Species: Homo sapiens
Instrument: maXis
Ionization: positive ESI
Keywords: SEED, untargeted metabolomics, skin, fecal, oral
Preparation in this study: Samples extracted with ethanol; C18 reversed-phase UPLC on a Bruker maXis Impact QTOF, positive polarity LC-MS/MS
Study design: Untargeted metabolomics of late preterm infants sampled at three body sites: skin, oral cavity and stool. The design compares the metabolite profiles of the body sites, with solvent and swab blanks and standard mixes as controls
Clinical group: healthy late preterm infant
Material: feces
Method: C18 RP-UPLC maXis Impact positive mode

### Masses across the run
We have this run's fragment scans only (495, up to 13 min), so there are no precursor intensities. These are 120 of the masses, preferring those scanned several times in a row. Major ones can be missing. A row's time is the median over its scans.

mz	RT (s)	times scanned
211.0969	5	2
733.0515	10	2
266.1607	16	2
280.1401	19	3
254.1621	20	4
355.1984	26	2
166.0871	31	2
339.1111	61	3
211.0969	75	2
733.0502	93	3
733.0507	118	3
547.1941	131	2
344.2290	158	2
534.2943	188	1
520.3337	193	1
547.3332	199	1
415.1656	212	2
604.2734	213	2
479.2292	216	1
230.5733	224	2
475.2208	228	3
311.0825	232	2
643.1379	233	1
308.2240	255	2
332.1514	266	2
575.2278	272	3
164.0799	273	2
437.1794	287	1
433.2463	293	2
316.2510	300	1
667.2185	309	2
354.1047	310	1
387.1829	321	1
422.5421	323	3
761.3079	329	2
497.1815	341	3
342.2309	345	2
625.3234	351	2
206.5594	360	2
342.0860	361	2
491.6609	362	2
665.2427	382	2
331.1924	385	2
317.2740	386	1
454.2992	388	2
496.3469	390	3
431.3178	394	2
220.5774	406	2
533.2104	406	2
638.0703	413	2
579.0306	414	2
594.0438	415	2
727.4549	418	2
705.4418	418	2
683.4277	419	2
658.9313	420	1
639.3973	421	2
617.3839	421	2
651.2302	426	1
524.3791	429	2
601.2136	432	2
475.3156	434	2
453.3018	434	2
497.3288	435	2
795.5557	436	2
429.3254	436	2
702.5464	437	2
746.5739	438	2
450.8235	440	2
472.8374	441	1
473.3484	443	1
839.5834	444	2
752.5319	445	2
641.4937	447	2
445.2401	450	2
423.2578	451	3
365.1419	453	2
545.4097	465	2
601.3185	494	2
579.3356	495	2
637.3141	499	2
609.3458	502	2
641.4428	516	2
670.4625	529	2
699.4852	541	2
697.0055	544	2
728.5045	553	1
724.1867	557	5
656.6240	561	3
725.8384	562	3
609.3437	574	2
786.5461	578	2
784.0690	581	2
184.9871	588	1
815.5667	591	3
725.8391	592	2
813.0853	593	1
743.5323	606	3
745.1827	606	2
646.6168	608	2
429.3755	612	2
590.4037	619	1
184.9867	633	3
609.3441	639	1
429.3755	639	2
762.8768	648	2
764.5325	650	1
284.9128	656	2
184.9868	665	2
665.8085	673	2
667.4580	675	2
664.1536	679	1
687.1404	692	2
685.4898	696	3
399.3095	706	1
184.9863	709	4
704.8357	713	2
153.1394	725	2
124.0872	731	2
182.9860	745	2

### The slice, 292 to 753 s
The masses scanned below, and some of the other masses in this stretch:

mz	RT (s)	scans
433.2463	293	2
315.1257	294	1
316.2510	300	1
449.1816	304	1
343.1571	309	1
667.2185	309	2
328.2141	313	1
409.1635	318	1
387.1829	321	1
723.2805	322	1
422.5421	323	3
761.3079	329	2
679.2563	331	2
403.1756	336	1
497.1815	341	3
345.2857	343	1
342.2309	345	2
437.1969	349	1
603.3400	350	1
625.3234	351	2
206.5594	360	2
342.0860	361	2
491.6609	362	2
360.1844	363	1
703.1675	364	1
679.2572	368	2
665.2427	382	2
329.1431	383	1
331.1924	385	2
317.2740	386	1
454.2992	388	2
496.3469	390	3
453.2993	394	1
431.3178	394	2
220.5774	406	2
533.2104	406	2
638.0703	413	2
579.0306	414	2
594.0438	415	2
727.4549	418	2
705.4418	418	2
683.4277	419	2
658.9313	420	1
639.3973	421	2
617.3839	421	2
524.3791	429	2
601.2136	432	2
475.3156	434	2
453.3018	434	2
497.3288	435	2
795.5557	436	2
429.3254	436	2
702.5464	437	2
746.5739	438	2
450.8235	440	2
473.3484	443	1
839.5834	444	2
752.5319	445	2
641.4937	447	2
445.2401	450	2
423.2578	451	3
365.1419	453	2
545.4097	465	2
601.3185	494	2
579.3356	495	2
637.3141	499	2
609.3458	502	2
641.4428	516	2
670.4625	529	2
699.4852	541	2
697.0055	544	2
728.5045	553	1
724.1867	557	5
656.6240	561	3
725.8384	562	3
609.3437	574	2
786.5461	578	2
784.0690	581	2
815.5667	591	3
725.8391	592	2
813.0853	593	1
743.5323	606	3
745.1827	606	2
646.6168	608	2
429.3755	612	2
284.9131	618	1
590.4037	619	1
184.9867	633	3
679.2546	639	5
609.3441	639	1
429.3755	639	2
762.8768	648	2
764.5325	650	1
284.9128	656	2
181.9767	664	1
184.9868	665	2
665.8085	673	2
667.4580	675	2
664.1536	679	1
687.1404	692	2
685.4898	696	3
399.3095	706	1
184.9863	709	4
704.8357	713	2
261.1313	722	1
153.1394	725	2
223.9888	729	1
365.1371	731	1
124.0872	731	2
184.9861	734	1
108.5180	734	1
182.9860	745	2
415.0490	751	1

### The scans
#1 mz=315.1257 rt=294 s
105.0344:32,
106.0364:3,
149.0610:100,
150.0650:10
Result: [M+H]+ of C18H18O5; probably Diethylene glycol dibenzoate, O=C(OCCOCCOC(=O)c1ccccc1)c1ccccc1 or a near isomer.
Annotated peaks:
105.0344 = C7H5O+
149.0610 = C9H9O2+
Structure candidates for C18H18O5 [M+H]+, most likely first:
Diethylene glycol dibenzoate, O=C(OCCOCCOC(=O)c1ccccc1)c1ccccc1 (0.48)
other (0.52)

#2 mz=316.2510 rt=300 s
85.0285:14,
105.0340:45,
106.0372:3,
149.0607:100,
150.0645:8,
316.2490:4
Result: Best ion formula, uncertain: C17H34NO4+.
Annotated peaks:
85.0285 = C4H5O2+
105.0340 = C7H5O+
149.0607 = C9H9O2+
316.2490 = precursor

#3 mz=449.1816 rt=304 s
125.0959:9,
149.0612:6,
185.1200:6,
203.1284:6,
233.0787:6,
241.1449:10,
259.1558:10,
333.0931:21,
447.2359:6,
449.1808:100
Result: Best ion formula, uncertain: C21H30NaO9+. A better scan would help confirm this.
Annotated peaks:
125.0959 = C8H13O+
149.0612 = C9H9O2+
203.1284 = C10H19O4+
241.1449 = C13H21O4+
259.1558 = C13H23O5+
333.0931 = C15H18NaO7+
449.1808 = precursor

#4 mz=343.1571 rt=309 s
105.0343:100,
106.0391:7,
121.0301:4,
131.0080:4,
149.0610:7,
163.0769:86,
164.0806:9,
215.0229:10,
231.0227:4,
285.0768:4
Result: Tentatively Di(propylene glycol) dibenzoate, CC(COCC(C)OC(=O)c1ccccc1)OC(=O)c1ccccc1 (C20H22O5, [M+H]+). Likely class: Benzene and substituted derivatives.
Annotated peaks:
105.0343 = C7H5O+
149.0610 = C9H9O2+
163.0769 = C10H11O2+
Structure candidates for C20H22O5 [M+H]+, most likely first:
Di(propylene glycol) dibenzoate, CC(COCC(C)OC(=O)c1ccccc1)OC(=O)c1ccccc1 (0.60)
2-(2-benzoyloxypropoxy)propyl benzoate, CC(COC(=O)c1ccccc1)OCC(C)OC(=O)c1ccccc1 (0.11)
3-(3-benzoyloxypropoxy)propyl benzoate, O=C(OCCCOCCCOC(=O)c1ccccc1)c1ccccc1 (0.10)
2-(1-benzoyloxypropan-2-yloxy)propyl benzoate, CC(COC(=O)c1ccccc1)OC(C)COC(=O)c1ccccc1 (0.09)
other (0.10)

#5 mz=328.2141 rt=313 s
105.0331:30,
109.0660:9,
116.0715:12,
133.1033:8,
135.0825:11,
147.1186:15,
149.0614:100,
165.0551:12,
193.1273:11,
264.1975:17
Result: Composition C17H30NO5+; not identified further. A better scan would help confirm this.
Annotated peaks:
105.0331 = C7H5O+
109.0660 = C7H9O+
116.0715 = C5H10NO2+
133.1033 = C10H13+
135.0825 = C9H11O+
147.1186 = C11H15+
149.0614 = C9H9O2+
165.0551 = C9H9O3+
264.1975 = C16H26NO2+ loss of CH2O2 + H2O

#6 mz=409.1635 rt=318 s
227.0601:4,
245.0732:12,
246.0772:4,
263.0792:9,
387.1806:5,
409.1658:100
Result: Best ion formula, uncertain: C22H26NaO6+. A better scan would help confirm this.

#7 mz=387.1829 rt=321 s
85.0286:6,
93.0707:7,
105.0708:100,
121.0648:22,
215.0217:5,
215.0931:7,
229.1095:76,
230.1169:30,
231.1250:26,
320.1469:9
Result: Best ion formula, uncertain: C22H27O6+. A better scan would help confirm this.
Annotated peaks:
85.0286 = C4H5O2+
93.0707 = C7H9+
105.0708 = C8H9+
121.0648 = C8H9O+
215.0931 = C10H15O5+
229.1095 = C11H17O5+
231.1250 = C11H19O5+
Structure candidates for C22H26O6 [M+H]+, most likely first:
Cc1ccc(C2OC3COC(c4ccc(C)cc4)OC3C(C(O)CO)O2)cc1 (0.27)
Cc1cccc(C2OC3COC(c4cccc(C)c4)OC3C(C(O)CO)O2)c1 (0.05)
Cc1ccc(C2OC3COC(c4ccccc4C)OC3C(C(O)CO)O2)cc1 (0.04)
other (0.64)

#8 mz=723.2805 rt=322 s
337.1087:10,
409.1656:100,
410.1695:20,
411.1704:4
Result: Ranked ion formulas (unconfirmed): C42H43O11+ 0.16. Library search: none.

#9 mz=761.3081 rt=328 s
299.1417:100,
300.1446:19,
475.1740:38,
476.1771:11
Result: [M+H]+ of C39H44N4O12; a weak lead is Bilirubin glucuronide, C=CC1=C(C)C(=Cc2[nH]c(Cc3[nH]c(C=C4NC(=O)C(C)=C4C=C)c(C)c3CCC(=O)O)c(CCC(=O)OC3OC(C(=O)O)C(O)C(O)C3O)c2C)NC1=O or something close to it. Likely class: Tetrapyrroles and derivatives.
Structure candidates for C39H44N4O12 [M+H]+, most likely first:
Bilirubin glucuronide, C=CC1=C(C)C(=Cc2[nH]c(Cc3[nH]c(C=C4NC(=O)C(C)=C4C=C)c(C)c3CCC(=O)O)c(CCC(=O)OC3OC(C(=O)O)C(O)C(O)C3O)c2C)NC1=O (0.23)
mono(glucosyluronic acid)bilirubin, C=CC1=C(C)C(=Cc2[nH]c(Cc3[nH]c(C=C4NC(=O)C(C)=C4C=C)c(C)c3CCC(=O)OC3OC(C(=O)O)C(O)C(O)C3O)c(CCC(=O)O)c2C)NC1=O (0.21)
C=CC1=C(C)C(=Cc2[nH]c(Cc3[nH]c(C=C4NC(=O)C(C)=C4C=C)c(C)c3CCC(=O)O)c(CCC(=O)OC3C(O)C(O)OC(C(=O)O)C3O)c2C)NC1=O (0.03)
C=CC1=C(C)C(=Cc2[nH]c(Cc3[nH]c(C=C4NC(=O)C(C)=C4C=C)c(C)c3CCC(=O)O)c(CCC(=O)OC3C(O)OC(C(=O)O)C(O)C3O)c2C)NC1=O (0.03)
other (0.50)

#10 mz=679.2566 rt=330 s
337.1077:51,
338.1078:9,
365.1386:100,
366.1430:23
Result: Ranked ion formulas (unconfirmed): C40H39O10+ 0.17. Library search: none.

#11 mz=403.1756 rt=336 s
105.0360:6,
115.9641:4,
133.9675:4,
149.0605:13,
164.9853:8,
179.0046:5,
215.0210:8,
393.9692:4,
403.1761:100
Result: Best ion formula, uncertain: C20H28NaO7+. A better scan would help confirm this.

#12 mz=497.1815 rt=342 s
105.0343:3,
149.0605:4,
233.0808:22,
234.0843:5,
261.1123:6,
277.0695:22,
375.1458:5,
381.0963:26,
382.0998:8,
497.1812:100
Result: Ion C25H30NaO9+, likely [M+Na]+ of C25H30O9; structure open. Likely class: Benzene and substituted derivatives. A better scan would help confirm this.
Annotated peaks:
105.0343 = C7H5O+
149.0605 = C9H9O2+
381.0963 = C19H18NaO7+
497.1812 = precursor

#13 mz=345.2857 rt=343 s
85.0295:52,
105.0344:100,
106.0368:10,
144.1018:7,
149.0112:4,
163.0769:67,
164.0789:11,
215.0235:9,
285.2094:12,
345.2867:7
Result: Best ion formula, uncertain: C19H38NO4+. The selected precursor is its M+1 isotope peak.

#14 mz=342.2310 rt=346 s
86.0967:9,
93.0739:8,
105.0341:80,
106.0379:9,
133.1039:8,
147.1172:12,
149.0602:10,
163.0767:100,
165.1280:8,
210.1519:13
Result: Ion C18H32NO5+, likely [M+NH4]+ of C18H28O5; structure open. A better scan would help confirm this.
Annotated peaks:
105.0341 = C7H5O+
147.1172 = C11H15+
149.0602 = C9H9O2+
163.0767 = C10H11O2+
165.1280 = C11H17O+
Structure candidates for C18H28O5 [M+NH4]+, most likely first:
2-[2-(2-ethoxypropoxy)propoxy]propyl benzoate, CCOC(C)COC(C)COC(C)COC(=O)c1ccccc1 (0.17)
CC(C)OCC(C)OCCOCC(C)OC(=O)c1ccccc1 (0.04)
other (0.79)

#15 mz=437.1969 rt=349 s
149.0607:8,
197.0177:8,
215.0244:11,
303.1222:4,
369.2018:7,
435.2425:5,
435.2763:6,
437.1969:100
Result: Best ion formula, uncertain: C24H30NaO6+. A better scan would help confirm this.

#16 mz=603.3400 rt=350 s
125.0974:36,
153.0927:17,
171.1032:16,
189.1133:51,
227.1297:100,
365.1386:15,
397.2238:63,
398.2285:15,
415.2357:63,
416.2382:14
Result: Best ion formula, uncertain: C30H51O12+.
Annotated peaks:
125.0974 = C8H13O+
153.0927 = C9H13O2+
171.1032 = C9H15O3+
189.1133 = C9H17O4+
227.1297 = C12H19O4+
397.2238 = C21H33O7+
415.2357 = C21H35O8+

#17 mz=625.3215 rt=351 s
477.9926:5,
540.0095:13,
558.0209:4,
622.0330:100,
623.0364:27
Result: Best ion formula, uncertain: C30H50NaO12+. A better scan would help confirm this. Some main peaks are unassigned, so the spectrum may be mixed.

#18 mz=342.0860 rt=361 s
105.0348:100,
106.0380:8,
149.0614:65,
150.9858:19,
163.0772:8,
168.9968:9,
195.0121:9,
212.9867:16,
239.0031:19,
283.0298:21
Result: Ranked ion formulas (unconfirmed): C13H17N3O6P+ 0.33. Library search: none.

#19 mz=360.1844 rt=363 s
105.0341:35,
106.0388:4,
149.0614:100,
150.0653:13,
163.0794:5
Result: Best ion formula, uncertain: C20H26NO5+.
Annotated peaks:
105.0341 = C7H5O+
149.0614 = C9H9O2+

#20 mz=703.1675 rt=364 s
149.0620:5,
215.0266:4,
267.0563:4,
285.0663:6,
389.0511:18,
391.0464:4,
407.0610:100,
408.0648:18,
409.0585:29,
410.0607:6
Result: Ranked ion formulas (unconfirmed): C28H35N2O17S+ 0.21. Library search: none.

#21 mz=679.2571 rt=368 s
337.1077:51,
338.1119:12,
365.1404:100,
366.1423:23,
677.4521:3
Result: Ranked ion formulas (unconfirmed): C33H43O15+ 0.27; C40H39O10+ 0.09. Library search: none.

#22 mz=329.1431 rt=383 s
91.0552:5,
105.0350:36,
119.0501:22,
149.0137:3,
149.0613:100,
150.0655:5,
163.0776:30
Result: Ranked ion formulas (unconfirmed): C17H21N4OS+ 0.45. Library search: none.

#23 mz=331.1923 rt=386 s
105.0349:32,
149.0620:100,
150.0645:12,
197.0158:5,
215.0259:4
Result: Best ion formula, uncertain: C18H28NaO4+. This ion alone may not settle the call. Some main peaks are unassigned, so the spectrum may be mixed.

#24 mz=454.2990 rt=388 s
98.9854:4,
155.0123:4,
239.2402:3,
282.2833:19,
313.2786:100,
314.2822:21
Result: Composition C21H45NO7P+; not identified further. Some main peaks are unassigned, so the spectrum may be mixed.

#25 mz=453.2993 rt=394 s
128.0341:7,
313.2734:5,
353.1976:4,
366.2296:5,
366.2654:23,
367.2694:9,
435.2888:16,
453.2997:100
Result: Losses from the precursor: H2O to 435.2888. Ranked ion formulas (unconfirmed): C24H41N2O6+ 0.41. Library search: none.

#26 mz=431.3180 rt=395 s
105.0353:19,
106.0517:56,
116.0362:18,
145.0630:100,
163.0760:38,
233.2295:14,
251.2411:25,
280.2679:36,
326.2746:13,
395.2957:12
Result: Ion C22H43N2O6+, likely [M+H]+ of C22H42N2O6; structure open.

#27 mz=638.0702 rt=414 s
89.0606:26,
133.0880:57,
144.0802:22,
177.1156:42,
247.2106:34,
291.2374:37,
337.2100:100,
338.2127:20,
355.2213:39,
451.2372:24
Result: Low-mass fragments fit 89.0606 C4H9O2+. Formula: undetermined. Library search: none.

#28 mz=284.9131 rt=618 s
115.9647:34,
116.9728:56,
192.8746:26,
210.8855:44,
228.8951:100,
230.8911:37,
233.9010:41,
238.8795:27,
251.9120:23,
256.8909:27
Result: Likely inorganic or metal-containing ion.

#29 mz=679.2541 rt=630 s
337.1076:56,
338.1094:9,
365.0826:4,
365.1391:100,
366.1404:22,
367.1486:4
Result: Ranked ion formulas (unconfirmed): C40H39O10+ 0.11. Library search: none.

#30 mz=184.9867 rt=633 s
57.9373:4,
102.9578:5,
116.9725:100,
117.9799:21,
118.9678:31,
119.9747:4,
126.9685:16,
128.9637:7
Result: Likely inorganic or metal-containing ion.

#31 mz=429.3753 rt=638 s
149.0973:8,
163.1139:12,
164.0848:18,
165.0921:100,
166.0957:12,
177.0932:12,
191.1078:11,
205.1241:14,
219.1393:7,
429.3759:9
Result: Ion C29H49O2+, likely [M+H]+ of C29H48O2; structure open. Likely class: Prenol lipids.
Annotated peaks:
149.0973 = C10H13O+
163.1139 = C11H15O+
165.0921 = C10H13O2+
177.0932 = C11H13O2+
191.1078 = C12H15O2+
205.1241 = C13H17O2+
219.1393 = C14H19O2+
429.3759 = precursor

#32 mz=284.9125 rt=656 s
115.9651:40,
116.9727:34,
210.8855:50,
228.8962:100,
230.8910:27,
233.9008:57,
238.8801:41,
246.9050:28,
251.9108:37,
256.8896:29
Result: Likely inorganic or metal-containing ion.

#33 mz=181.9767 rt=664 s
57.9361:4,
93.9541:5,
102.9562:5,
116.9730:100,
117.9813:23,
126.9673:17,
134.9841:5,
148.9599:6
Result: Likely inorganic or metal-containing ion.

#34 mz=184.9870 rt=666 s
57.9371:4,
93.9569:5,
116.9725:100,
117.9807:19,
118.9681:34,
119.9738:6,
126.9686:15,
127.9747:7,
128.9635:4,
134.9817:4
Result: Likely inorganic or metal-containing ion.

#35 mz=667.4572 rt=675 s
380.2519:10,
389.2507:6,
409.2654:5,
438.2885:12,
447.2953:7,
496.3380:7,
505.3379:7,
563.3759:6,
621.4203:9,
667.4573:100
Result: Losses from the precursor: C2H6O to 621.4203. Formula: undetermined. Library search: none.

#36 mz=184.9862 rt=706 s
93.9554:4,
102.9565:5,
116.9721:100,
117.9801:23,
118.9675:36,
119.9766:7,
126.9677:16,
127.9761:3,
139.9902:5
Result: Likely inorganic or metal-containing ion.

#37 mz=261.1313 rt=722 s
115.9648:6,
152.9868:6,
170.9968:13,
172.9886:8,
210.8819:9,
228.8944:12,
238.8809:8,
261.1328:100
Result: Likely inorganic or metal-containing ion. A better scan would help confirm this.

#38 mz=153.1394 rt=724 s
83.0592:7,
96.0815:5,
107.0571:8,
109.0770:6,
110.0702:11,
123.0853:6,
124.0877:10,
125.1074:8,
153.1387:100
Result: Best ion formula, uncertain: C9H17N2+.

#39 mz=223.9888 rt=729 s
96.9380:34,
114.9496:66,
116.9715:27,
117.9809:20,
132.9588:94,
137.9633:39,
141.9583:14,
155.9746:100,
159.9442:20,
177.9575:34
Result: Likely inorganic or metal-containing ion.

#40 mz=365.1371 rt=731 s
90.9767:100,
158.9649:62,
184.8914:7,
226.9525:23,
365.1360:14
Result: Best ion formula, uncertain: C20H22NaO5+. A better scan would help confirm this. Some main peaks are unassigned, so the spectrum may be mixed.

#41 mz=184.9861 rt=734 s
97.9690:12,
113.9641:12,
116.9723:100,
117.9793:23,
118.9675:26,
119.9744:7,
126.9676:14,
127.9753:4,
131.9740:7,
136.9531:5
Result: Likely inorganic or metal-containing ion.

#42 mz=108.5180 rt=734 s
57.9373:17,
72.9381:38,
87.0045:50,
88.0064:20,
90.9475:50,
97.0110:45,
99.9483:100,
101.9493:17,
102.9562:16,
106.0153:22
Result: Likely inorganic or metal-containing ion. A better scan would help confirm this.

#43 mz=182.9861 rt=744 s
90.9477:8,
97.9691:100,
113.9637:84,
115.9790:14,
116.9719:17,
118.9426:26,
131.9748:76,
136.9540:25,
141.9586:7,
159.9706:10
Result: Likely inorganic or metal-containing ion.

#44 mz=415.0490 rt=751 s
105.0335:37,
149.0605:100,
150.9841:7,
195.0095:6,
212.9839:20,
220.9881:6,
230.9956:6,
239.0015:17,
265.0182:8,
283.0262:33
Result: Ranked ion formulas (unconfirmed): C20H15O8S+ 0.29. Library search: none.

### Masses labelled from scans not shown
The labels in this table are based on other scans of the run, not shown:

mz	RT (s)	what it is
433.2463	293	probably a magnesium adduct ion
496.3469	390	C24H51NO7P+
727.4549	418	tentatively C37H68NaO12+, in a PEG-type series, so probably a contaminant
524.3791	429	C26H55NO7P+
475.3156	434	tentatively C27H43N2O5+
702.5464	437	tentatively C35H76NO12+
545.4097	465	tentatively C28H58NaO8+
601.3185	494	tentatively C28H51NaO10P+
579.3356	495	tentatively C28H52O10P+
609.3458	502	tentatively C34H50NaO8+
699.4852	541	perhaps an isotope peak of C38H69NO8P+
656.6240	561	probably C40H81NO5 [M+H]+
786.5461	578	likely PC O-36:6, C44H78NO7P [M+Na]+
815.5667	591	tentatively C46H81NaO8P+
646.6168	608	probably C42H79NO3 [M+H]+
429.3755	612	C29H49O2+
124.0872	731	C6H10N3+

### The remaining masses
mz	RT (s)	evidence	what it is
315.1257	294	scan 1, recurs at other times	likely Diethylene glycol dibenzoate or an isomer, C18H18O5 [M+H]+, usually a lab contaminant (perhaps background, or a peak's tail)
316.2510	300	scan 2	tentatively C17H34NO4+
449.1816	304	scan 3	tentatively C21H30NaO9+
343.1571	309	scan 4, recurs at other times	tentatively Di(propylene glycol) dibenzoate, C20H22O5 [M+H]+, usually a lab contaminant (perhaps background, or a peak's tail)
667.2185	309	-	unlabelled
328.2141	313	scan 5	probably C17H30NO5+
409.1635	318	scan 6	tentatively C22H26NaO6+
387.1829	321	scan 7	tentatively C22H27O6+
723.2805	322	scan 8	unlabelled
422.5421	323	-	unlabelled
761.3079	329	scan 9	tentatively Bilirubin glucuronide or an isomer, C39H44N4O12 [M+H]+
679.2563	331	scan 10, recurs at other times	unlabelled (perhaps background, or a peak's tail)
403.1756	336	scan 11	tentatively C20H28NaO7+
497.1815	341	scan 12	probably C25H30O9 [M+Na]+
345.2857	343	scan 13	perhaps an isotope peak of C19H38NO4+
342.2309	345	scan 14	probably C18H28O5 [M+NH4]+
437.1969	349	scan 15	tentatively C24H30NaO6+
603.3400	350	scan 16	tentatively C30H51O12+
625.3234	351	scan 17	tentatively C30H50NaO12+ (the spectrum may be mixed)
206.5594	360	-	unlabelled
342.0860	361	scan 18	unlabelled
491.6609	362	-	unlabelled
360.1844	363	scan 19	tentatively C20H26NO5+
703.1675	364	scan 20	unlabelled
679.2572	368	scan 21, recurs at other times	unlabelled (perhaps background, or a peak's tail)
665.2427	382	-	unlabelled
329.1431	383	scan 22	unlabelled
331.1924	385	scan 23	tentatively C18H28NaO4+ (the spectrum may be mixed)
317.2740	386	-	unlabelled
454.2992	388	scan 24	probably C21H45NO7P+ (the spectrum may be mixed)
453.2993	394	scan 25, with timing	probably [M+Na]+ of the molecule that gives 431.3178 (C22H42N2O6)
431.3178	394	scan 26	probably C22H42N2O6 [M+H]+
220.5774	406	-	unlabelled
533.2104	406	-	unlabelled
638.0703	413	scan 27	unlabelled
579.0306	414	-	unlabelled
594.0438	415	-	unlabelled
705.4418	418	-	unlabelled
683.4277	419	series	probably an ethoxylated polymer, in a series with steps of C2H4O
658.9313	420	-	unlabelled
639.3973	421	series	probably an ethoxylated polymer, in a series with steps of C2H4O
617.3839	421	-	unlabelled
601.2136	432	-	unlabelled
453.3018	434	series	probably an ethoxylated polymer, in a series with steps of C2H4O
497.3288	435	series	probably an ethoxylated polymer, in a series with steps of C2H4O
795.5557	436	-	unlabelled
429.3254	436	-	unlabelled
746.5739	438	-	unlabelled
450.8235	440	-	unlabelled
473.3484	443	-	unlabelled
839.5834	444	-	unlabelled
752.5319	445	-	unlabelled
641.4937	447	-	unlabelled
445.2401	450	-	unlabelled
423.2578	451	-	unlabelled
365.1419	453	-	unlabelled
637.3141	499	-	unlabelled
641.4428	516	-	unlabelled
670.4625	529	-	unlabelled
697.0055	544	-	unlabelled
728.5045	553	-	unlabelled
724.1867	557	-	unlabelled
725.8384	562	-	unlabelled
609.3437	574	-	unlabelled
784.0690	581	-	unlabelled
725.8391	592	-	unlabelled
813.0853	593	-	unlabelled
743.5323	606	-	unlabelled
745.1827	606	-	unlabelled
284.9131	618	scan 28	probably an inorganic or metal-containing ion
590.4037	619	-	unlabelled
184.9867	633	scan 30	probably an inorganic or metal-containing ion
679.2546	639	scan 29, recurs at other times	unlabelled (perhaps background, or a peak's tail)
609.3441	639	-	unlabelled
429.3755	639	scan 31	probably C29H48O2 [M+H]+
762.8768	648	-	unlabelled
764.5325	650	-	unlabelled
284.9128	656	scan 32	probably an inorganic or metal-containing ion
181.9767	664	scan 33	probably an inorganic or metal-containing ion
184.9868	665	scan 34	probably an inorganic or metal-containing ion
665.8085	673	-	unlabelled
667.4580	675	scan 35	unlabelled
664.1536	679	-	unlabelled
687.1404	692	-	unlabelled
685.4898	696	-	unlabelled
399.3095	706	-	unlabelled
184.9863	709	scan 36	probably an inorganic or metal-containing ion
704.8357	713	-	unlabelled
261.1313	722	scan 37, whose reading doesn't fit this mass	unlabelled
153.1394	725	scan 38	tentatively C9H17N2+
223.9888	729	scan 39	probably an inorganic or metal-containing ion
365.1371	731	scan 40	tentatively C20H22NaO5+ (the spectrum may be mixed)
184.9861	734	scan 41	probably an inorganic or metal-containing ion
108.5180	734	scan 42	probably an inorganic or metal-containing ion
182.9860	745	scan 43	probably an inorganic or metal-containing ion
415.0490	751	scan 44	unlabelled

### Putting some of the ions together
- At 394 s, 2 masses probably come from one molecule, C22H42N2O6: 431.3178 [M+H]+ and 453.2993 [M+Na]+.